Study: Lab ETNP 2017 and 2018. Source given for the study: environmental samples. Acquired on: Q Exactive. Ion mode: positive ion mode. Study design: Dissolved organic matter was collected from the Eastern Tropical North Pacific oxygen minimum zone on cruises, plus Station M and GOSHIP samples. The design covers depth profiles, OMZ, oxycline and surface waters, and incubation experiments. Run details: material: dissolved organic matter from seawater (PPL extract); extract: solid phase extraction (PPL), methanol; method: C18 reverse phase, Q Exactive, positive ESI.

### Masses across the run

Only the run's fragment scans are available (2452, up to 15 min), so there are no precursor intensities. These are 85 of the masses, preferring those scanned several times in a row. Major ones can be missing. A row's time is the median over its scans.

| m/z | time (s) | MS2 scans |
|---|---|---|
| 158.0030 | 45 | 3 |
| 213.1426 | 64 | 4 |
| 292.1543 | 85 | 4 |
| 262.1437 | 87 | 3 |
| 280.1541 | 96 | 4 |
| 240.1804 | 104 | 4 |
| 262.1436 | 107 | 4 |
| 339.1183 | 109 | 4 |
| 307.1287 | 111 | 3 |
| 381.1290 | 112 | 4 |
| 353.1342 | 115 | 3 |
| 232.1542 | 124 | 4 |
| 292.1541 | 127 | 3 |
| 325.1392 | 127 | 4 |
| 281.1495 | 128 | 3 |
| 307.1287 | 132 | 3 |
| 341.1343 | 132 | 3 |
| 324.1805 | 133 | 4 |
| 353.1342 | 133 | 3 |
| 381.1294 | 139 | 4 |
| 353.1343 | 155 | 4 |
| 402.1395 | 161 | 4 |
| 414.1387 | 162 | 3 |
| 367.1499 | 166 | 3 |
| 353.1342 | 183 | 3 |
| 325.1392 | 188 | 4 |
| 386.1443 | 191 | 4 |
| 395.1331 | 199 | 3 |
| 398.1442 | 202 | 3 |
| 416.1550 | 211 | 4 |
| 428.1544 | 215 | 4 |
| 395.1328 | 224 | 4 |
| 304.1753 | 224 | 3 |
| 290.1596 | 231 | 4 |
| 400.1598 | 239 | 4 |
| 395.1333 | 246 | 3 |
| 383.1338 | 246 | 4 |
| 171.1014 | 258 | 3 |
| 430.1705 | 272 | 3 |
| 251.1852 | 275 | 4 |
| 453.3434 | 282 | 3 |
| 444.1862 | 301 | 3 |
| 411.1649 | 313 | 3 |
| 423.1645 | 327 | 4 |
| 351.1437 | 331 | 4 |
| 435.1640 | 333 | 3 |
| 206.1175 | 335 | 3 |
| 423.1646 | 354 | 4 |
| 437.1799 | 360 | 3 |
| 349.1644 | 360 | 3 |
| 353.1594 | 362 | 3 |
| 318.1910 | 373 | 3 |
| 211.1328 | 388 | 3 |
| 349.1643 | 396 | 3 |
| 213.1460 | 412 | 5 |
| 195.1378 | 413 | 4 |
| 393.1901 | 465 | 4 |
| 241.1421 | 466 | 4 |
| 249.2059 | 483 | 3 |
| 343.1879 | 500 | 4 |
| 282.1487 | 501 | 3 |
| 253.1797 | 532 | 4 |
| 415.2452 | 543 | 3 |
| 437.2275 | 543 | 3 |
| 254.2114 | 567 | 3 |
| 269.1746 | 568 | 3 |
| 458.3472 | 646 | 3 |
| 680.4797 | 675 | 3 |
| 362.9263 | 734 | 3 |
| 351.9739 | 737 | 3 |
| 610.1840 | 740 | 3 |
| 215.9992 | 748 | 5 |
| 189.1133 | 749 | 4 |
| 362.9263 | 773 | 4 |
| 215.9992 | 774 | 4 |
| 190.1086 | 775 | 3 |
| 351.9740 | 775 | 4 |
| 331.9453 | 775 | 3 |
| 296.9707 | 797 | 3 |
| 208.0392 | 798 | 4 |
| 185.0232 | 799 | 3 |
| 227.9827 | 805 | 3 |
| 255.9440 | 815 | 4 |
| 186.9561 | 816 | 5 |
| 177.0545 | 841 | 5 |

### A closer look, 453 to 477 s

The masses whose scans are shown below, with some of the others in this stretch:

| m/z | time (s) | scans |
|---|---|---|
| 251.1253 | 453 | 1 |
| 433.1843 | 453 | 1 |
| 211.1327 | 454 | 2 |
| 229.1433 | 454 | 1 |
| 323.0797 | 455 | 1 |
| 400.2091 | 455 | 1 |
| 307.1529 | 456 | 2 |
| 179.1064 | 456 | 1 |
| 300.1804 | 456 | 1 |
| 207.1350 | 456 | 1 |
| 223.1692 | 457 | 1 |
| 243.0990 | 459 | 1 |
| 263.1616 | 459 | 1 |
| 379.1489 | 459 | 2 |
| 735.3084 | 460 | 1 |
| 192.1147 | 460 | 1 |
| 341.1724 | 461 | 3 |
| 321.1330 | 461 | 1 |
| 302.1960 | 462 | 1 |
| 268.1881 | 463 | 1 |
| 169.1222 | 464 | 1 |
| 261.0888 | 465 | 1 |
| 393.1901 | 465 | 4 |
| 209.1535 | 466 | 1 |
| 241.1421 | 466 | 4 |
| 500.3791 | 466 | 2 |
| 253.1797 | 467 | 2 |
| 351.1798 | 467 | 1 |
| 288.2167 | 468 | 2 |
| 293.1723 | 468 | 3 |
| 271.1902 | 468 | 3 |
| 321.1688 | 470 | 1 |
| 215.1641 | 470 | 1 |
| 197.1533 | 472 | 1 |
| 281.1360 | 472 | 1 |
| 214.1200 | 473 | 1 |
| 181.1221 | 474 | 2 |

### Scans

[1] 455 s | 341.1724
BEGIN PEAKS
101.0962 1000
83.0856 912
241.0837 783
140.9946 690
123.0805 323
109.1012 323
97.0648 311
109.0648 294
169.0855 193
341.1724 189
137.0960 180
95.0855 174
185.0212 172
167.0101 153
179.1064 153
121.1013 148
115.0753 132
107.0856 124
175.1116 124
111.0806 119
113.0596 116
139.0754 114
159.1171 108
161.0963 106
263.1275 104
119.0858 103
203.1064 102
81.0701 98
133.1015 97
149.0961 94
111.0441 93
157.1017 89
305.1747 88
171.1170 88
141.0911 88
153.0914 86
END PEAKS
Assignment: Ranked ion formulas (unconfirmed): C14H30O7P+, score 0.53. The first would be C14H29O7P as [M+H]+. Assuming C14H30O7P+: assigned product ions: 241.0837 C8H18O6P+, 203.1064 C13H15O2+, 185.0212 C4H10O6P+, 179.1064 C11H15O2+, 175.1116 C12H15O+, 171.1170 C13H15+, 169.0855 C9H13O3+, 167.0101 C4H8O5P+, 161.0963 C11H13O+, 159.1171 C12H15+, 157.1017 C12H13+, 153.0914 C9H13O2+, 149.0961 C10H13O+, 141.0911 C8H13O2+, 140.9946 C2H6O5P+, 139.0754 C8H11O2+, 137.0960 C9H13O+, 133.1015 C10H13+, 123.0805 C8H11O+, 121.1013 C9H13+, 119.0858 C9H11+, 115.0753 C6H11O2+, 113.0596 C6H9O2+, 111.0806 C7H11O+, 111.0441 C6H7O2+, 109.1012 C8H13+, 109.0648 C7H9O+, 107.0856 C8H11+, 101.0962 C6H13O+, 97.0648 C6H9O+, 95.0855 C7H11+, 83.0856 C6H11+, 81.0701 C6H9+. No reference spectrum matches.

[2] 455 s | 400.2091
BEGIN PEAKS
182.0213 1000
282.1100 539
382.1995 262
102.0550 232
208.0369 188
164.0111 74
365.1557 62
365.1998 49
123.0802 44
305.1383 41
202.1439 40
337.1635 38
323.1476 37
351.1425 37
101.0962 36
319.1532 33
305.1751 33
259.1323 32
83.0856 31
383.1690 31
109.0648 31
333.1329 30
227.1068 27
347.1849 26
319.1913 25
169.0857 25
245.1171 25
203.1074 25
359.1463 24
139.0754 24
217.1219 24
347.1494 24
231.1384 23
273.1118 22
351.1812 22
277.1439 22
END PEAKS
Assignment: Best ion formula, uncertain: C21H31NNaO5+. Another ion of the same compound would help confirm this. Estimated probability 0.77.
Assigned peaks: m/z 102.0550 C4H8NO2+ | m/z 123.0802 C8H11O+ | m/z 182.0213 C9H5NNaO2+ | m/z 282.1100 C15H17NNaO3+ | m/z 305.1383 C17H21O5+ | m/z 382.1995 C21H29NNaO4+

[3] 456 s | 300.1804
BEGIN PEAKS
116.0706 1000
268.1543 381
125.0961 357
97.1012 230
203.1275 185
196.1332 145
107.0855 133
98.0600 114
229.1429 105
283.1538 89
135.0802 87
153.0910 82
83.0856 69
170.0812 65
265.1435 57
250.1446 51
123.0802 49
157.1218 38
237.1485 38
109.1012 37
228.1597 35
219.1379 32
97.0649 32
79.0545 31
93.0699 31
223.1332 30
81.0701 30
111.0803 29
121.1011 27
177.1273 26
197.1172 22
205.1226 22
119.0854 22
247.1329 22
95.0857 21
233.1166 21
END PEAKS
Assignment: Ion formula C15H26NO5+; adduct and structure open. Estimated probability 0.99.
Assigned peaks: m/z 83.0856 C6H11+ | m/z 97.1012 C7H13+ | m/z 98.0600 C5H8NO+ | m/z 107.0855 C8H11+ | m/z 116.0706 C5H10NO2+ | m/z 123.0802 C8H11O+ | m/z 125.0961 C8H13O+ | m/z 135.0802 C9H11O+ | m/z 153.0910 C9H13O2+ | m/z 170.0812 C8H12NO3+ | m/z 196.1332 C11H18NO2+ | m/z 203.1275 C10H19O4+ | m/z 229.1429 C12H21O4+ | m/z 250.1446 C14H20NO3+ | m/z 265.1435 C15H21O4+ | m/z 268.1543 C14H22NO4+ | m/z 283.1538 C15H23O5+

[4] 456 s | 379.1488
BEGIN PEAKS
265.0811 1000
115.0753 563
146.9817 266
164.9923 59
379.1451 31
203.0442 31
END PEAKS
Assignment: Likely formula C14H29O8P ([M+Na]+, ion C14H29NaO8P+). Estimated probability 0.77.
Assigned peaks: m/z 115.0753 C6H11O2+ | m/z 146.9817 C2H5NaO4P+ | m/z 164.9923 C2H7NaO5P+ | m/z 265.0811 C8H19NaO6P+ | m/z 379.1451 C14H29NaO8P+ precursor

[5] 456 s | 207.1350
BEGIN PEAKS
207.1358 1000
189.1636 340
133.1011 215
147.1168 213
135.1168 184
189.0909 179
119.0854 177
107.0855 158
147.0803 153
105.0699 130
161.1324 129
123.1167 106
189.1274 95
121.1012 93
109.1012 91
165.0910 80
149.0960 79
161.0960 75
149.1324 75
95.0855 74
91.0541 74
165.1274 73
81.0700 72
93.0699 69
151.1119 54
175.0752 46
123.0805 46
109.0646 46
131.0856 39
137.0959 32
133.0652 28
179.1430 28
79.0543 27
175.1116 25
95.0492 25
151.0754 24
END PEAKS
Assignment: Likely formula C11H20O2 ([M+Na]+, ion C11H20NaO2+). Another ion of the same compound would help confirm this. Estimated probability 0.82.
Assigned peaks: m/z 79.0543 C6H7+ | m/z 81.0700 C6H9+ | m/z 91.0541 C7H7+ | m/z 93.0699 C7H9+ | m/z 95.0492 C6H7O+ | m/z 95.0855 C7H11+ | m/z 105.0699 C8H9+ | m/z 107.0855 C8H11+ | m/z 109.0646 C7H9O+ | m/z 109.1012 C8H13+ | m/z 119.0854 C9H11+ | m/z 121.1012 C9H13+ | m/z 123.0805 C8H11O+ | m/z 123.1167 C9H15+ | m/z 133.1011 C10H13+ | m/z 135.1168 C10H15+ | m/z 137.0959 C9H13O+ | m/z 147.1168 C11H15+ | m/z 149.1324 C11H17+ | m/z 151.1119 C10H15O+ | m/z 165.1274 C11H17O+ | m/z 207.1358 C11H20NaO2+ precursor

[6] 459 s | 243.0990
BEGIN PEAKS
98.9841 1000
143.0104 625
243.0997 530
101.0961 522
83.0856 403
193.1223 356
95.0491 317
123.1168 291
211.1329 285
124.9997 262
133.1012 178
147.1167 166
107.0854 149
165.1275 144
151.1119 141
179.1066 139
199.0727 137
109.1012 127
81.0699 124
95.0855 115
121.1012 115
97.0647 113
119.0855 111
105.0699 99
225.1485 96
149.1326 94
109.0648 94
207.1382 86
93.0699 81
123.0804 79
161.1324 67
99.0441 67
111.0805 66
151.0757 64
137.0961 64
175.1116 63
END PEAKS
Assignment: Best ion formula, uncertain: C8H20O6P+. Estimated probability 0.65.
Ranked candidates for C8H19O6P [M+H]+: 24% 2-butoxyethyl 2-hydroxyethyl hydrogen phosphate, CCCCOCCOP(=O)(O)OCCO | 76% not listed
Assigned peaks: m/z 81.0699 C6H9+ | m/z 83.0856 C6H11+ | m/z 93.0699 C7H9+ | m/z 95.0491 C6H7O+ | m/z 95.0855 C7H11+ | m/z 97.0647 C6H9O+ | m/z 98.9841 H4O4P+ | m/z 99.0441 C5H7O2+ | m/z 101.0961 C6H13O+ | m/z 105.0699 C8H9+ | m/z 107.0854 C8H11+ | m/z 109.0648 C7H9O+ | m/z 109.1012 C8H13+ | m/z 111.0805 C7H11O+ | m/z 123.0804 C8H11O+ | m/z 124.9997 C2H6O4P+ | m/z 143.0104 C2H8O5P+ | m/z 199.0727 C6H16O5P+ | m/z 243.0997 C8H20O6P+ precursor

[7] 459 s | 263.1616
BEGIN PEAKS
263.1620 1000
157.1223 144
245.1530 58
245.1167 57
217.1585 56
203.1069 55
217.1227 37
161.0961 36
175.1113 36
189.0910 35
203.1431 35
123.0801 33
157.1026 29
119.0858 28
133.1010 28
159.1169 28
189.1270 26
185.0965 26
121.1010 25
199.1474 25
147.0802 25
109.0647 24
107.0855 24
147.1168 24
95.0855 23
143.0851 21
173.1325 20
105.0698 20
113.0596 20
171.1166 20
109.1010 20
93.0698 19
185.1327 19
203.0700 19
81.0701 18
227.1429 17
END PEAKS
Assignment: Best ion formula, uncertain: C14H24NaO3+. Another ion of the same compound would help confirm this. Estimated probability 0.89.
Assigned peaks: m/z 81.0701 C6H9+ | m/z 93.0698 C7H9+ | m/z 95.0855 C7H11+ | m/z 105.0698 C8H9+ | m/z 107.0855 C8H11+ | m/z 109.0647 C7H9O+ | m/z 109.1010 C8H13+ | m/z 113.0596 C6H9O2+ | m/z 119.0858 C9H11+ | m/z 121.1010 C9H13+ | m/z 123.0801 C8H11O+ | m/z 133.1010 C10H13+ | m/z 143.0851 C11H11+ | m/z 147.1168 C11H15+ | m/z 157.1223 C9H17O2+ | m/z 159.1169 C12H15+ | m/z 161.0961 C11H13O+ | m/z 171.1166 C13H15+ | m/z 173.1325 C13H17+ | m/z 175.1113 C12H15O+ | m/z 185.1327 C14H17+ | m/z 189.1270 C13H17O+ | m/z 203.1431 C14H19O+ | m/z 263.1620 C14H24NaO3+ precursor

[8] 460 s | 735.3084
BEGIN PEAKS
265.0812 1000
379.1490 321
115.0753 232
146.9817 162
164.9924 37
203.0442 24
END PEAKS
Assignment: Elutes with scan 4, and together they fit one molecule, C14H29O8P, as [M+Na]+ there and [2M+Na]+ here. Without that clue: Small ions: 115.0753 C6H11O2+. Ranked ion formulas (unconfirmed): C40H53ClNaO7S+, score 0.11. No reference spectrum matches.

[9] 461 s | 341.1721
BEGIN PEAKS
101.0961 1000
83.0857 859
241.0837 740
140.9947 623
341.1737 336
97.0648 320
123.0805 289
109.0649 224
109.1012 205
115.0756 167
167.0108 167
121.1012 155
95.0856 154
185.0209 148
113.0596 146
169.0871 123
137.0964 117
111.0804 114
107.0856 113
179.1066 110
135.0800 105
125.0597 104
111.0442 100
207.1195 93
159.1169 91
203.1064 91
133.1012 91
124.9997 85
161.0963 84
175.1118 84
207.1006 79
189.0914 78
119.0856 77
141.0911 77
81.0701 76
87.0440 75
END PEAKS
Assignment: Ranked ion formulas (unconfirmed): C14H30O7P+, score 0.79; C19H26NaO4+, score 0.13. The first would be C14H29O7P as [M+H]+. Assuming C14H30O7P+: assigned ions: 241.0837 C8H18O6P+, 207.1006 C12H15O3+, 203.1064 C13H15O2+, 189.0914 C12H13O2+, 185.0209 C4H10O6P+, 179.1066 C11H15O2+, 175.1118 C12H15O+, 167.0108 C4H8O5P+, 161.0963 C11H13O+, 159.1169 C12H15+, 141.0911 C8H13O2+, 140.9947 C2H6O5P+, 137.0964 C9H13O+, 135.0800 C9H11O+, 133.1012 C10H13+, 125.0597 C7H9O2+, 124.9997 C2H6O4P+, 123.0805 C8H11O+, 121.1012 C9H13+, 119.0856 C9H11+, 115.0756 C6H11O2+, 113.0596 C6H9O2+, 111.0804 C7H11O+, 111.0442 C6H7O2+, 109.1012 C8H13+, 109.0649 C7H9O+, 107.0856 C8H11+, 101.0961 C6H13O+, 97.0648 C6H9O+, 95.0856 C7H11+, 87.0440 C4H7O2+, 83.0857 C6H11+, 81.0701 C6H9+. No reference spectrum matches.

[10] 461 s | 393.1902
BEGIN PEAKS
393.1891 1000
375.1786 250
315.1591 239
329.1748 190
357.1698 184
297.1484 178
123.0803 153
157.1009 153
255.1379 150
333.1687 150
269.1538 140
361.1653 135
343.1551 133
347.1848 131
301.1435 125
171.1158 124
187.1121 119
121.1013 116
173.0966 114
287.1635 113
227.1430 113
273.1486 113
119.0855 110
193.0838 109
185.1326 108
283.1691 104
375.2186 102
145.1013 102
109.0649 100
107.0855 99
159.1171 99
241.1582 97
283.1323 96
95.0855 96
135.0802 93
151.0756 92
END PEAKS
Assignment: Likely formula C21H28O7 ([M+H]+, ion C21H29O7+). Estimated probability 0.88.
Assigned peaks: m/z 95.0855 C7H11+ | m/z 107.0855 C8H11+ | m/z 109.0649 C7H9O+ | m/z 119.0855 C9H11+ | m/z 121.1013 C9H13+ | m/z 123.0803 C8H11O+ | m/z 135.0802 C9H11O+ | m/z 145.1013 C11H13+ | m/z 151.0756 C9H11O2+ | m/z 157.1009 C12H13+ | m/z 159.1171 C12H15+ | m/z 171.1158 C13H15+ | m/z 173.0966 C12H13O+ | m/z 185.1326 C14H17+ | m/z 187.1121 C13H15O+ | m/z 227.1430 C16H19O+ | m/z 241.1582 C17H21O+ | m/z 255.1379 C17H19O2+ | m/z 269.1538 C18H21O2+ | m/z 273.1486 C17H21O3+ | m/z 283.1323 C18H19O3+ | m/z 283.1691 C19H23O2+ | m/z 287.1635 C18H23O3+ | m/z 297.1484 C19H21O3+ | m/z 301.1435 C18H21O4+ | m/z 315.1591 C19H23O4+ | m/z 329.1748 C20H25O4+ | m/z 333.1687 C19H25O5+ | m/z 347.1848 C20H27O5+ | m/z 357.1698 C21H25O5+ | m/z 361.1653 C20H25O6+ | m/z 393.1891 C21H29O7+ precursor

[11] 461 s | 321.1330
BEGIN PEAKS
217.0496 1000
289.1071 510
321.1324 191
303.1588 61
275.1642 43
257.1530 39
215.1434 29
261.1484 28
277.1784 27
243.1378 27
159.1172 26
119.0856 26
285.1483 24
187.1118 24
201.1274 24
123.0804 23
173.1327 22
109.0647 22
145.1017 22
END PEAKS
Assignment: Likely formula C17H20O6 ([M+H]+, ion C17H21O6+). Estimated probability 0.95.
Assigned peaks: m/z 217.0496 C12H9O4+ | m/z 289.1071 C16H17O5+ | m/z 321.1324 C17H21O6+ precursor

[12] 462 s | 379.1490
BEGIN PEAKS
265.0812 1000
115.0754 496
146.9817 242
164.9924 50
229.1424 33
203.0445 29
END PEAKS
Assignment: Likely formula C14H29O8P ([M+Na]+, ion C14H29NaO8P+). Estimated probability 0.77.
Assigned peaks: m/z 115.0754 C6H11O2+ | m/z 146.9817 C2H5NaO4P+ | m/z 164.9924 C2H7NaO5P+ | m/z 265.0812 C8H19NaO6P+

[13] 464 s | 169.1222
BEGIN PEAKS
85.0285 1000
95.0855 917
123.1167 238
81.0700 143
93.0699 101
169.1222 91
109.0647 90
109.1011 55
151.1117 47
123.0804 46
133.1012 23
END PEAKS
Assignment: Likely formula C10H16O2 ([M+H]+, ion C10H17O2+). Estimated probability 0.83.
Assigned peaks: m/z 81.0700 C6H9+ | m/z 85.0285 C4H5O2+ | m/z 93.0699 C7H9+ | m/z 95.0855 C7H11+ | m/z 109.0647 C7H9O+ | m/z 109.1011 C8H13+ | m/z 123.0804 C8H11O+ | m/z 123.1167 C9H15+ | m/z 151.1117 C10H15O+ | m/z 169.1222 C10H17O2+ precursor

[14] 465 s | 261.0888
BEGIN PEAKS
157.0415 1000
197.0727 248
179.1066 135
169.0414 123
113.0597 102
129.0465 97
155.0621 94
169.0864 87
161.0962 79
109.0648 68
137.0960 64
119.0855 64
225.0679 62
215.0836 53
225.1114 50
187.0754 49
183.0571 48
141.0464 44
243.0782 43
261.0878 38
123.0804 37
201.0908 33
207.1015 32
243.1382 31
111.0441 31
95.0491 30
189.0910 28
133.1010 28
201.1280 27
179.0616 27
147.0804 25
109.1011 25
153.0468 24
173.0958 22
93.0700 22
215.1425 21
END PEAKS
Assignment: Best ion formula, uncertain: C12H18ClO4+. Estimated probability 0.79.
Assigned peaks: m/z 109.0648 C7H9O+ | m/z 113.0597 C6H9O2+ | m/z 119.0855 C9H11+ | m/z 129.0465 C7H10Cl+ | m/z 137.0960 C9H13O+ | m/z 141.0464 C8H10Cl+ | m/z 155.0621 C9H12Cl+ | m/z 157.0415 C8H10ClO+ | m/z 161.0962 C11H13O+ | m/z 169.0414 C9H10ClO+ | m/z 169.0864 C9H13O3+ | m/z 179.1066 C11H15O2+ | m/z 183.0571 C10H12ClO+ | m/z 197.0727 C11H14ClO+ | m/z 215.0836 C11H16ClO2+ | m/z 225.0679 C12H14ClO2+ | m/z 225.1114 C12H17O4+ | m/z 243.0782 C12H16ClO3+ | m/z 261.0878 C12H18ClO4+ precursor

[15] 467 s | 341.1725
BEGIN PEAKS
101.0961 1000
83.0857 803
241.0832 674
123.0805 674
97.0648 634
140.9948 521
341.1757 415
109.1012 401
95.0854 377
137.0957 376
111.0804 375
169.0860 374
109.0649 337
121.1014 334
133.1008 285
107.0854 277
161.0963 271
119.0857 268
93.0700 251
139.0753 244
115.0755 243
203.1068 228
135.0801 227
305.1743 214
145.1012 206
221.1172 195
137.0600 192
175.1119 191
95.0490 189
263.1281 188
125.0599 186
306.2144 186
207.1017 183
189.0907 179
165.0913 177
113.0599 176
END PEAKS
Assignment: Ranked ion formulas (unconfirmed): C14H30O7P+, score 0.50. The first would be C14H29O7P as [M+H]+. Assuming C14H30O7P+: fragments: 241.0832 C8H18O6P+, 221.1172 C13H17O3+, 207.1017 C12H15O3+, 203.1068 C13H15O2+, 189.0907 C12H13O2+, 175.1119 C12H15O+, 169.0860 C9H13O3+, 165.0913 C10H13O2+, 161.0963 C11H13O+, 145.1012 C11H13+, 140.9948 C2H6O5P+, 139.0753 C8H11O2+, 137.0957 C9H13O+, 137.0600 C8H9O2+, 135.0801 C9H11O+, 133.1008 C10H13+, 125.0599 C7H9O2+, 123.0805 C8H11O+, 121.1014 C9H13+, 119.0857 C9H11+, 115.0755 C6H11O2+, 113.0599 C6H9O2+, 111.0804 C7H11O+, 109.1012 C8H13+, 109.0649 C7H9O+, 107.0854 C8H11+, 101.0961 C6H13O+, 97.0648 C6H9O+, 95.0854 C7H11+, 95.0490 C6H7O+, 93.0700 C7H9+, 83.0857 C6H11+. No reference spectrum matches.

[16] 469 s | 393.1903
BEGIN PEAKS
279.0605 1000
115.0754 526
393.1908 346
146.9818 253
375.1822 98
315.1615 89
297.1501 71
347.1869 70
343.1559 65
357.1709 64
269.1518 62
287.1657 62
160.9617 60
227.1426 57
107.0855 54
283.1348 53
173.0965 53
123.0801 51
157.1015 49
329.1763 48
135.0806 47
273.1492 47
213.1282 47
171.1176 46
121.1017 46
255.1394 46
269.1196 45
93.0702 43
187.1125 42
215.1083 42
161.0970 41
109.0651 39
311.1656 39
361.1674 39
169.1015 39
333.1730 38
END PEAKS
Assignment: Best ion formula, uncertain: C21H29O7+.

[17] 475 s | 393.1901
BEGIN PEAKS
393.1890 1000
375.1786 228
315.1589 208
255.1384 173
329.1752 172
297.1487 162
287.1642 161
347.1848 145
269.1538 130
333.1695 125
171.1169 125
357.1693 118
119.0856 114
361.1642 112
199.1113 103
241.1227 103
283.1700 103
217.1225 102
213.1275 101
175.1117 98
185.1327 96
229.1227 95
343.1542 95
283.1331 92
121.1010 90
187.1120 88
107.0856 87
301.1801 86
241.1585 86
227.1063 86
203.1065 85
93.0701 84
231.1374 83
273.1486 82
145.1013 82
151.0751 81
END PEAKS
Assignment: Likely formula C21H28O7 ([M+H]+, ion C21H29O7+). Estimated probability 0.86.
Assigned peaks: m/z 93.0701 C7H9+ | m/z 107.0856 C8H11+ | m/z 119.0856 C9H11+ | m/z 121.1010 C9H13+ | m/z 145.1013 C11H13+ | m/z 151.0751 C9H11O2+ | m/z 171.1169 C13H15+ | m/z 175.1117 C12H15O+ | m/z 185.1327 C14H17+ | m/z 187.1120 C13H15O+ | m/z 199.1113 C14H15O+ | m/z 203.1065 C13H15O2+ | m/z 213.1275 C15H17O+ | m/z 217.1225 C14H17O2+ | m/z 227.1063 C15H15O2+ | m/z 229.1227 C15H17O2+ | m/z 231.1374 C15H19O2+ | m/z 241.1227 C16H17O2+ | m/z 241.1585 C17H21O+ | m/z 255.1384 C17H19O2+ | m/z 269.1538 C18H21O2+ | m/z 273.1486 C17H21O3+ | m/z 283.1331 C18H19O3+ | m/z 283.1700 C19H23O2+ | m/z 287.1642 C18H23O3+ | m/z 297.1487 C19H21O3+ | m/z 301.1801 C19H25O3+ | m/z 315.1589 C19H23O4+ | m/z 329.1752 C20H25O4+ | m/z 333.1695 C19H25O5+ | m/z 343.1542 C20H23O5+ | m/z 347.1848 C20H27O5+ | m/z 357.1693 C21H25O5+ | m/z 361.1642 C20H25O6+ | m/z 393.1890 C21H29O7+ precursor

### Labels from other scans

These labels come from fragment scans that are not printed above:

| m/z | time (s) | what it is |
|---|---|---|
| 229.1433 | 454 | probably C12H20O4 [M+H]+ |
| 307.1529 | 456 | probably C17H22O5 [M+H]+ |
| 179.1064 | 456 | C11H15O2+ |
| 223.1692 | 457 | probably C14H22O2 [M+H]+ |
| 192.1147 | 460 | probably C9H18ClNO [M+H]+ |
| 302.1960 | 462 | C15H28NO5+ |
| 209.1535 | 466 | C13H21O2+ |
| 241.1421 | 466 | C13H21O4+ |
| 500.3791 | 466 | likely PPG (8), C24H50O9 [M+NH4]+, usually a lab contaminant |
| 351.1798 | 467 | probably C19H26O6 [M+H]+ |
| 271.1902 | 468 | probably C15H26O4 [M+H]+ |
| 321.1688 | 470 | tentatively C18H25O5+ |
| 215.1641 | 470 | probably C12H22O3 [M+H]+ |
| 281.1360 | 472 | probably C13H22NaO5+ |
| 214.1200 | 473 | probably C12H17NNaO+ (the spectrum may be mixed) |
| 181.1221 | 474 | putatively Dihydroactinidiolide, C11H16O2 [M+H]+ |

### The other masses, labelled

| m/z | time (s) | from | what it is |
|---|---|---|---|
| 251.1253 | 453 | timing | probably [M+Na]+ of the molecule that gives 229.1433 (C12H20O4) |
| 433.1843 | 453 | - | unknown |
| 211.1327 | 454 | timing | probably [M+H-H2O]+ of the molecule that gives 229.1433 (C12H20O4) |
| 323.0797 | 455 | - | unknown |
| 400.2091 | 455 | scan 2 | tentatively C21H31NNaO5+ |
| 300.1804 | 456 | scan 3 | C15H26NO5+ |
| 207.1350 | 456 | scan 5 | probably C11H20O2 [M+Na]+ |
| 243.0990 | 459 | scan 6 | tentatively C8H20O6P+ |
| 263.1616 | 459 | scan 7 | tentatively C14H24NaO3+ |
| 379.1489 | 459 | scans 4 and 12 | probably C14H29O8P [M+Na]+ |
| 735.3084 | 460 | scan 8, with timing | probably [2M+Na]+ of the molecule that gives 379.1489 (C14H29O8P) |
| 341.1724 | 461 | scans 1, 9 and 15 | unknown |
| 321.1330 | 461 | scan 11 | probably C17H20O6 [M+H]+ |
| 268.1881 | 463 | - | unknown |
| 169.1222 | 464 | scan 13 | probably C10H16O2 [M+H]+ |
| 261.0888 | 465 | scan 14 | tentatively C12H18ClO4+ |
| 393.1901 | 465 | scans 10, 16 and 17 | probably C21H28O7 [M+H]+ |
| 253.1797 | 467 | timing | probably [M+H-H2O]+ of the molecule that gives 271.1902 (C15H26O4) |
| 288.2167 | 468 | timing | probably [M+NH4]+ of the molecule that gives 271.1902 (C15H26O4) |
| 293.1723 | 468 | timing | probably [M+Na]+ of the molecule that gives 271.1902 (C15H26O4) |
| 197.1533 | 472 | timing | probably [M+H-H2O]+ of the molecule that gives 215.1641 (C12H22O3) |

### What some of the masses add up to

- At 454 s, 3 masses probably come from one molecule, C12H20O4: 229.1433 [M+H]+, 251.1253 [M+Na]+ and 211.1327 [M+H-H2O]+.
- At 459 s, 2 masses probably come from one molecule, C14H29O8P: 379.1489 [M+Na]+ and 735.3084 [2M+Na]+.
- At 468 s, 4 masses probably come from one molecule, C15H26O4: 271.1902 [M+H]+, 293.1723 [M+Na]+, 288.2167 [M+NH4]+ and 253.1797 [M+H-H2O]+.
- At 470 s, 2 masses probably come from one molecule, C12H22O3: 215.1641 [M+H]+ and 197.1533 [M+H-H2O]+.